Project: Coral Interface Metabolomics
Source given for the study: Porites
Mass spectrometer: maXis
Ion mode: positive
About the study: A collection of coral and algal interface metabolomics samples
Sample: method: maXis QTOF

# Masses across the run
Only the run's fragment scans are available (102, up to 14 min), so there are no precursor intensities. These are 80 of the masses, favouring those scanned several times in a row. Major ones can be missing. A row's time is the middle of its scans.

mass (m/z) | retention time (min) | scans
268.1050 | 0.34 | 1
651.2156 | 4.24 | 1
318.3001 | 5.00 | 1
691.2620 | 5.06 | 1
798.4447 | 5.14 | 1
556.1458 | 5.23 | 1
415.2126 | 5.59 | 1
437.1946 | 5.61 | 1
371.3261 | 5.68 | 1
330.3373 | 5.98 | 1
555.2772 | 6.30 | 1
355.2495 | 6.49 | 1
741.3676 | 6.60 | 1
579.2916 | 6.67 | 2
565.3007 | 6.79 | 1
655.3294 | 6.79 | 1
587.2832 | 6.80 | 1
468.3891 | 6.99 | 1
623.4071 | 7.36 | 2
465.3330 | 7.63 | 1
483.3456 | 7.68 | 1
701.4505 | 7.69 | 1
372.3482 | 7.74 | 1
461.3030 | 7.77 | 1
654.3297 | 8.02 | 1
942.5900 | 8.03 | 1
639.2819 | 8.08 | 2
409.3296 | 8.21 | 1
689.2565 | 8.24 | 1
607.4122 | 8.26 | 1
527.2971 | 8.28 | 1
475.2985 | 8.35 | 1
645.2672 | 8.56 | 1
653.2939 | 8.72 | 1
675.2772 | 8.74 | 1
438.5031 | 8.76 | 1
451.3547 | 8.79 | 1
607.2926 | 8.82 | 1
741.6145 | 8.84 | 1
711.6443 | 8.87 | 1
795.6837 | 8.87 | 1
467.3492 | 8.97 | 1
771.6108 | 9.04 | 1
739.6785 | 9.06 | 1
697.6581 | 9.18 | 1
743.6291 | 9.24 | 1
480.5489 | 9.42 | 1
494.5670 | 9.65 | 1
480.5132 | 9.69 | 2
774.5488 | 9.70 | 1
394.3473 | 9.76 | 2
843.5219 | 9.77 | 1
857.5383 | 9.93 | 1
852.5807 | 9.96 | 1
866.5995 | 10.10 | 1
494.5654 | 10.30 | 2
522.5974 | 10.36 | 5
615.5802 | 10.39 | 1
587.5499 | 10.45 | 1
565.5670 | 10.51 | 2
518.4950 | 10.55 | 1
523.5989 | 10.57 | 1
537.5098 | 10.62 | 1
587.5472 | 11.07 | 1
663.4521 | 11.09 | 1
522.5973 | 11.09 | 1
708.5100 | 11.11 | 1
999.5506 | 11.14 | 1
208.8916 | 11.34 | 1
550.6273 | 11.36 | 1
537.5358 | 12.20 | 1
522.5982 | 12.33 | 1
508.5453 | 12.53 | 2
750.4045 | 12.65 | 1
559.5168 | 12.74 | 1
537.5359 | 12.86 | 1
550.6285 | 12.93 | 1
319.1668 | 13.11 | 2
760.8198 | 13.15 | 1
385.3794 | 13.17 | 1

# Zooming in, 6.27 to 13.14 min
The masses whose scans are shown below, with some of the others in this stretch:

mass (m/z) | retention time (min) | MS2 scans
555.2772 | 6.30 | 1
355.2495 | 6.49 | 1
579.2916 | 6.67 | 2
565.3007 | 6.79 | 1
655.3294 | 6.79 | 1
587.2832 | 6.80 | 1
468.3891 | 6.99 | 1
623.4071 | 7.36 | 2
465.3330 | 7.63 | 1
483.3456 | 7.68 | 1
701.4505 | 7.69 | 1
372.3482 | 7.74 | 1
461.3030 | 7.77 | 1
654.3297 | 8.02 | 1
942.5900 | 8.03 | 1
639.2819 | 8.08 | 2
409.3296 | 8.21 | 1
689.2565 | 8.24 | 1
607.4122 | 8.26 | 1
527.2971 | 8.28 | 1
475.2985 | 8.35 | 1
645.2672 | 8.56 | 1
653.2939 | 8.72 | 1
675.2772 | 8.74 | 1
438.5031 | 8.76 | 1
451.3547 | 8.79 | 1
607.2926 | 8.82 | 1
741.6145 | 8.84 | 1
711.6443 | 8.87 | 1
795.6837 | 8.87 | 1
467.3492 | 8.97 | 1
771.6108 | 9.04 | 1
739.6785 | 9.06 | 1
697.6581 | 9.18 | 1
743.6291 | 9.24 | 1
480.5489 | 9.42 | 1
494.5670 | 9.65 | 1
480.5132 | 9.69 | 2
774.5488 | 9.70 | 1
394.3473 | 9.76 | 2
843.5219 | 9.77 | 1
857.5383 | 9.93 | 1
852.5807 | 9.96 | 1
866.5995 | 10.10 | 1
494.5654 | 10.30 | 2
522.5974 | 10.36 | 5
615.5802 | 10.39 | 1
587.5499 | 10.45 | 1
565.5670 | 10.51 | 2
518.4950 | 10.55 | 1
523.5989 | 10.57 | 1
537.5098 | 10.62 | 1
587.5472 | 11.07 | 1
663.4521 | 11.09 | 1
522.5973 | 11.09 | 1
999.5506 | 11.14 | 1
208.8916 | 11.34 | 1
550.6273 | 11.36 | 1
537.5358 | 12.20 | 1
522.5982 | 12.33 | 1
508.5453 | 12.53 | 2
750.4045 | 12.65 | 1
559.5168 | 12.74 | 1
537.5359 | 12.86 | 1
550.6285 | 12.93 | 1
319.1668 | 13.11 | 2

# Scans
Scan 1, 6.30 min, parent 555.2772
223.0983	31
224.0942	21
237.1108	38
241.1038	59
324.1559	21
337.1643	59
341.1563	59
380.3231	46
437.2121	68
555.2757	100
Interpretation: Formula: undetermined. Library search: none.

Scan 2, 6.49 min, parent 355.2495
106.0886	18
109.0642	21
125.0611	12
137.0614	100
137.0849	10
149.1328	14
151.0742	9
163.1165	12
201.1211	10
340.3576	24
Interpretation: Fragments with one fitting formula: 149.1328 C11H17+. Formula: undetermined. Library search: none.

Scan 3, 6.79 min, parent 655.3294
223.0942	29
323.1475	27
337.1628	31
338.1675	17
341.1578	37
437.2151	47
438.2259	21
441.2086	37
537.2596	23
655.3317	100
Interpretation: The ion is C31H52NaO13+.
Candidates for C31H52O13 [M+Na]+, with the chance of each:
- 0.20 COC(=O)C(OC(=O)C(OC(=O)C(OC(=O)C(OC(=O)C(OC(=O)C(O)C(C)C)C(C)C)C(C)C)C(C)C)C(C)C)C(C)C
- 0.80 other
Annotated peaks:
- 655.3317 C31H52NaO13+ (precursor)
- 441.2086 C20H34NaO9+
- 438.2259 C23H34O8+•
- 338.1675 C25H22O+•
- 223.0942 C10H16NaO4+

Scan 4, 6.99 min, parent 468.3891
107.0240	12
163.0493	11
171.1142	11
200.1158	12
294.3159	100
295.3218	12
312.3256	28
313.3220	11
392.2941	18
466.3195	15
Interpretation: Tentative composition C24H54NO7+. This spectrum alone may not be enough to confirm it. Much of the strong signal is not assigned to this ion.

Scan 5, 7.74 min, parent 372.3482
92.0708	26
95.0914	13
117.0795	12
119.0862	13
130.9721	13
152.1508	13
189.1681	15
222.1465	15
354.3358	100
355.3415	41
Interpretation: Tentative composition C22H46NO3+.

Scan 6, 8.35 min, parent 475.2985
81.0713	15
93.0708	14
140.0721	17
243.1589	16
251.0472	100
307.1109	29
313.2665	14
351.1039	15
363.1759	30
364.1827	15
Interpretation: Tentative composition C28H44O4P+. This scan alone may not settle the call.

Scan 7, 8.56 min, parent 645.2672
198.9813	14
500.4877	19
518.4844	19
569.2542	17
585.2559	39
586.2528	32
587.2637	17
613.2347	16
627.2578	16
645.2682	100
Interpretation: Tentative composition C35H42NaO10+. This scan alone may not settle the call. Much of the strong signal is not assigned to this ion.

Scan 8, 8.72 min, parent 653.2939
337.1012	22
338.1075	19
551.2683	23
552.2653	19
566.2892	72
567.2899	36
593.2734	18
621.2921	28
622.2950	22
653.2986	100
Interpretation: Ion C37H41N4O7+, likely [M+H]+ of C37H40N4O7; structure open. This scan alone may not settle the call.
Candidates for C37H40N4O7 [M+H]+, with the chance of each:
- 0.12 C=Cc1c(C)c2cc3nc(c4c5nc(cc6[nH]c(cc1[nH]2)c(C)c6CC)C(C)=C5C(=O)OC4(OC)C(=O)OC)C(CCC(=O)OC)C3C
- 0.04 C=Cc1c(C)c2cc3nc(c(C(=O)C(=O)OC)c4nc(cc5[nH]c(cc1[nH]2)c(C)c5CC)C(C)=C4C(=O)OC)C(CCC(=O)OC)C3C (in silico)
- 0.84 other
Annotated peaks:
- 653.2986 C37H41N4O7+ (precursor)
- 593.2734 C35H37N4O5+ (C2H4O2 lost)
- 566.2892 C36H40NO5+ (CHN3O2 lost)
- 551.2683 C35H37NO5+•
- 338.1075 C27H14+•

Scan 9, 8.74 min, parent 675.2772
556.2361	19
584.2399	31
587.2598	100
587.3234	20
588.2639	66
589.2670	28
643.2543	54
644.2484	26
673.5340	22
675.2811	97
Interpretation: Comes out with scan 8, and the two masses fit one molecule, C37H40N4O7, as [M+H]+ there and [M+Na]+ here. So this ion is probably C37H40N4NaO7+.

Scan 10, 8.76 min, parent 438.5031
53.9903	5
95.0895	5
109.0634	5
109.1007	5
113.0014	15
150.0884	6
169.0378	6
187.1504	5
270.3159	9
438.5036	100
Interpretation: Tentative composition C30H64N+. This scan alone may not settle the call.

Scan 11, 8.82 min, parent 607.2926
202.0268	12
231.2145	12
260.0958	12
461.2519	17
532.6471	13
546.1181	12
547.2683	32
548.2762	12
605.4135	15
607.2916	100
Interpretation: Tentative composition C36H39N4O5+. This scan alone may not settle the call.

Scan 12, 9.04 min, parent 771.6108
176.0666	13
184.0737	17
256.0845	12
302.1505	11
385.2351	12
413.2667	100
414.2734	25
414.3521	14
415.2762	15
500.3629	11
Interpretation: Formula: undetermined. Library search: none.

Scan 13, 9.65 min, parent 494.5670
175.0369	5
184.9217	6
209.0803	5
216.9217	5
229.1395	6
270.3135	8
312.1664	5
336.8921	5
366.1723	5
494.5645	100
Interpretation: Tentative composition C34H72N+. This scan alone may not settle the call.

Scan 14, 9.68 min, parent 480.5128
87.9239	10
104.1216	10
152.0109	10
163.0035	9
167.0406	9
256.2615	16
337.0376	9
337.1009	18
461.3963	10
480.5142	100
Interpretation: Tentative composition C32H66NO+. This scan alone may not settle the call.

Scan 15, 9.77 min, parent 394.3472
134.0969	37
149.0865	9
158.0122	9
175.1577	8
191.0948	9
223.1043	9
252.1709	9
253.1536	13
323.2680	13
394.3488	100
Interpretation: Fragments with one fitting formula: 134.0969 C9H12N+. Formula: undetermined. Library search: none.

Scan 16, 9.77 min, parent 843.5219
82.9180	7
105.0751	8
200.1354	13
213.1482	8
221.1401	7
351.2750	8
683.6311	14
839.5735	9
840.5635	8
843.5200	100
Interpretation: Tentative composition C46H76NaO12+.

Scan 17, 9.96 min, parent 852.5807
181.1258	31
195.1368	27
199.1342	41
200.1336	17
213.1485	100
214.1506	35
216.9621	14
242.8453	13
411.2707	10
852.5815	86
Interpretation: Tentative composition C47H82NO12+.

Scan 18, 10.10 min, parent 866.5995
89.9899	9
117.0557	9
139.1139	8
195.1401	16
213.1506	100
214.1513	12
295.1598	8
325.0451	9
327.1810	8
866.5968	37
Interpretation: Tentative composition C48H84NO12+.
Annotated peaks:
- 866.5968 C48H84NO12+ (precursor)
- 327.1810 C17H27O6+
- 213.1506 C15H19N+•

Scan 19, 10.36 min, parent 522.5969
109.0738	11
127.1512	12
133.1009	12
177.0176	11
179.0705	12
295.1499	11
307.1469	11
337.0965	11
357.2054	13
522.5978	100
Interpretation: Tentative composition C36H76N+.

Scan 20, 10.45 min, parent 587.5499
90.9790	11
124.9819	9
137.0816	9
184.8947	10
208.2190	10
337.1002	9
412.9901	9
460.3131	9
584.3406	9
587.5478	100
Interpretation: Tentative composition C36H72N2NaO2+. Another ion of the same compound would help confirm this.

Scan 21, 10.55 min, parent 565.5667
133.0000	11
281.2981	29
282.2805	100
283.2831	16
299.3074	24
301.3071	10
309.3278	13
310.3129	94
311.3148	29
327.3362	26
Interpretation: The ion is C36H73N2O2+. This scan alone may not settle the call.

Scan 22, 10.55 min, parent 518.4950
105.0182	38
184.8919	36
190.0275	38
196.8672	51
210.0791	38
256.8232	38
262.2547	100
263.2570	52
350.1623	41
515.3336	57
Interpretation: Fragments with one fitting formula: 105.0182 C3H5O4+. Formula: undetermined. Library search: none.

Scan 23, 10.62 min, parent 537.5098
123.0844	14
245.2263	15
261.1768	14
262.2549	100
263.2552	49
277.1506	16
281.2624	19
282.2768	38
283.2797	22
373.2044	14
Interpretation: Formula: undetermined. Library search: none.

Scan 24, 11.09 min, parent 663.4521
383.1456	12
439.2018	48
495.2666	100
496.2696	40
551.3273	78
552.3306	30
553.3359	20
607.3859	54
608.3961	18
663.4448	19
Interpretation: [M+H]+ of C42H63O4P; probably Tris(2,4-di-tert-butylphenyl)phosphate, CC(C)(C)c1ccc(OP(=O)(Oc2ccc(C(C)(C)C)cc2C(C)(C)C)Oc2ccc(C(C)(C)C)cc2C(C)(C)C)c(C(C)(C)C)c1 or a near isomer.
Candidates for C42H63O4P [M+H]+, with the chance of each:
- 0.43 Tris(2,4-di-tert-butylphenyl)phosphate, CC(C)(C)c1ccc(OP(=O)(Oc2ccc(C(C)(C)C)cc2C(C)(C)C)Oc2ccc(C(C)(C)C)cc2C(C)(C)C)c(C(C)(C)C)c1
- 0.04 tris(2,6-ditert-butylphenyl) phosphate, CC(C)(C)c1cccc(C(C)(C)C)c1OP(=O)(Oc1c(C(C)(C)C)cccc1C(C)(C)C)Oc1c(C(C)(C)C)cccc1C(C)(C)C
- 0.53 other
Annotated peaks:
- 608.3961 C38H57O4P+•
- 551.3273 C34H48O4P+
- 495.2666 C30H40O4P+
- 439.2018 C26H32O4P+

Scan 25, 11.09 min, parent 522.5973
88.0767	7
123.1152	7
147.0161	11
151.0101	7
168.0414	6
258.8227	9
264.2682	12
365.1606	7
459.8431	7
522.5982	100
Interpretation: Tentative composition C36H76N+.

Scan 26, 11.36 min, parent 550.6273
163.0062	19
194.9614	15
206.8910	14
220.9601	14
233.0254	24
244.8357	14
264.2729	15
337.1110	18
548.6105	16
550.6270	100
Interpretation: Tentative composition C38H80N+. Much of the strong signal is not assigned to this ion.

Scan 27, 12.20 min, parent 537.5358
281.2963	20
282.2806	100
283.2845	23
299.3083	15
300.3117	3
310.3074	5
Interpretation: Ion C34H69N2O2+, likely [M+H]+ of C34H68N2O2; structure open. This scan alone may not settle the call.
Candidates for C34H68N2O2 [M+H]+, with the chance of each:
- 0.26 N-[2-(hexadecanoylamino)ethyl]hexadecanamide, CCCCCCCCCCCCCCCC(=O)NCCNC(=O)CCCCCCCCCCCCCCC
- 0.04 2-hexyl-N-[2-(2-hexyldecanoylamino)ethyl]decanamide, CCCCCCCCC(CCCCCC)C(=O)NCCNC(=O)C(CCCCCC)CCCCCCCC
- 0.70 other
Annotated peaks:
- 282.2806 C18H36NO+
- 281.2963 C18H37N2+

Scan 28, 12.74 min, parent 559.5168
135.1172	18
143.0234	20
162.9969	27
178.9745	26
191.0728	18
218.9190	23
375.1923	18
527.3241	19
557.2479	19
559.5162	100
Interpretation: Tentative composition C34H68N2NaO2+. Another ion of the same compound would help confirm this. Much of the strong signal is not assigned to this ion.

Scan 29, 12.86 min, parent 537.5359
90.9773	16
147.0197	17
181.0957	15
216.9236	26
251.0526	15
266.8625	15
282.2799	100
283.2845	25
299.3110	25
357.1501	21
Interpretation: Tentative composition C34H69N2O2+. This scan alone may not settle the call. Much of the strong signal is not assigned to this ion.

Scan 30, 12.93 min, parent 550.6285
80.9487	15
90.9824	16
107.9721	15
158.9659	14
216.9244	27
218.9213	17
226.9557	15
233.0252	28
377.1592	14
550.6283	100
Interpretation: Tentative composition C38H80N+. Much of the strong signal is not assigned to this ion.

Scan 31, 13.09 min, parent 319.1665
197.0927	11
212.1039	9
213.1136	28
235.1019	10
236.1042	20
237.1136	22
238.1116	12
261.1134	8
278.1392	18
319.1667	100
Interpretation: Formula: undetermined. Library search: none.

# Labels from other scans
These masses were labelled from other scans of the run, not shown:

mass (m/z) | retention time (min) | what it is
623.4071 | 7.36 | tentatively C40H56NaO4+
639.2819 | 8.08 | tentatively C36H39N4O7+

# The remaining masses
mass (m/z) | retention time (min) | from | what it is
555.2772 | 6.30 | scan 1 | not assigned
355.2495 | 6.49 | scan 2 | not assigned
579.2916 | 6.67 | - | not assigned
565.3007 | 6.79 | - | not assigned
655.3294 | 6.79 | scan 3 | C31H52NaO13+
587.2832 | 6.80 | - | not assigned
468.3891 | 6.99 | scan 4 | tentatively C24H54NO7+ (the spectrum may be mixed)
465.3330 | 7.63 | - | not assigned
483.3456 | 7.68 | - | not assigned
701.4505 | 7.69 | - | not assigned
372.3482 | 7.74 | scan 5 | tentatively C22H46NO3+
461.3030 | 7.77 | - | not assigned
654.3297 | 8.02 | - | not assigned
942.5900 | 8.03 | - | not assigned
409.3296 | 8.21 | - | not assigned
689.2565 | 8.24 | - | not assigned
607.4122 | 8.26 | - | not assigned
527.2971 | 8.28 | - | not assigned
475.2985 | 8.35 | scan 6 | tentatively C28H44O4P+
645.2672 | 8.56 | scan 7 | tentatively C35H42NaO10+ (the spectrum may be mixed)
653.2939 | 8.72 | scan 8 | probably C37H40N4O7 [M+H]+
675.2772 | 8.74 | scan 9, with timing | probably [M+Na]+ of the molecule that gives 653.2939 (C37H40N4O7)
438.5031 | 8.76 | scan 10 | tentatively C30H64N+
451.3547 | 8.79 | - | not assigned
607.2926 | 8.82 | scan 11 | tentatively C36H39N4O5+
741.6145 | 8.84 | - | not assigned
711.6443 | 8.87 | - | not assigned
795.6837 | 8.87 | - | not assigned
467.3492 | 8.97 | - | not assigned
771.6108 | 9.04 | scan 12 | not assigned
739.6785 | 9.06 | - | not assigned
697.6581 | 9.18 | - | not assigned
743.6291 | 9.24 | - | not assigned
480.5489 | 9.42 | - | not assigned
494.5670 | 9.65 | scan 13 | tentatively C34H72N+
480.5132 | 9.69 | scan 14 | tentatively C32H66NO+
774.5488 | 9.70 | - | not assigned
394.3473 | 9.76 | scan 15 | not assigned
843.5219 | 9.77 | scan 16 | tentatively C46H76NaO12+
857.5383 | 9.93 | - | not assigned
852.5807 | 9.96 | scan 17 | tentatively C47H82NO12+
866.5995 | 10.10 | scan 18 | tentatively C48H84NO12+
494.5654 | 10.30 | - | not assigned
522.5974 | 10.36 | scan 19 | tentatively C36H76N+
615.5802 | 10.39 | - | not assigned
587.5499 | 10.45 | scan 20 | tentatively C36H72N2NaO2+
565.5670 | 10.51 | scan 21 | probably C36H73N2O2+
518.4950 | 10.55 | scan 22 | not assigned
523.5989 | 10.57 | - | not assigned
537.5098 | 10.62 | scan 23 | not assigned
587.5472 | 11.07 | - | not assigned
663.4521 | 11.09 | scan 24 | likely Tris(2,4-di-tert-butylphenyl)phosphate or an isomer, C42H63O4P [M+H]+, usually a lab contaminant
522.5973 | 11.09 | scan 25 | tentatively C36H76N+
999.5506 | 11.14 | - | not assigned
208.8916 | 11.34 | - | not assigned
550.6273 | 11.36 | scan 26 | tentatively C38H80N+ (the spectrum may be mixed)
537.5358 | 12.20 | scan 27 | probably C34H68N2O2 [M+H]+
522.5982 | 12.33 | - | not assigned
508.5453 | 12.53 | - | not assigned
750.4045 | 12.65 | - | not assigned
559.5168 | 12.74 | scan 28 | tentatively C34H68N2NaO2+ (the spectrum may be mixed)
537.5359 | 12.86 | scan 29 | tentatively C34H69N2O2+ (the spectrum may be mixed)
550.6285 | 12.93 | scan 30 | tentatively C38H80N+ (the spectrum may be mixed)
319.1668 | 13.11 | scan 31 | not assigned

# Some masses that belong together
- At 8.72 min, 2 masses probably come from one molecule, C37H40N4O7: 653.2939 [M+H]+ and 675.2772 [M+Na]+.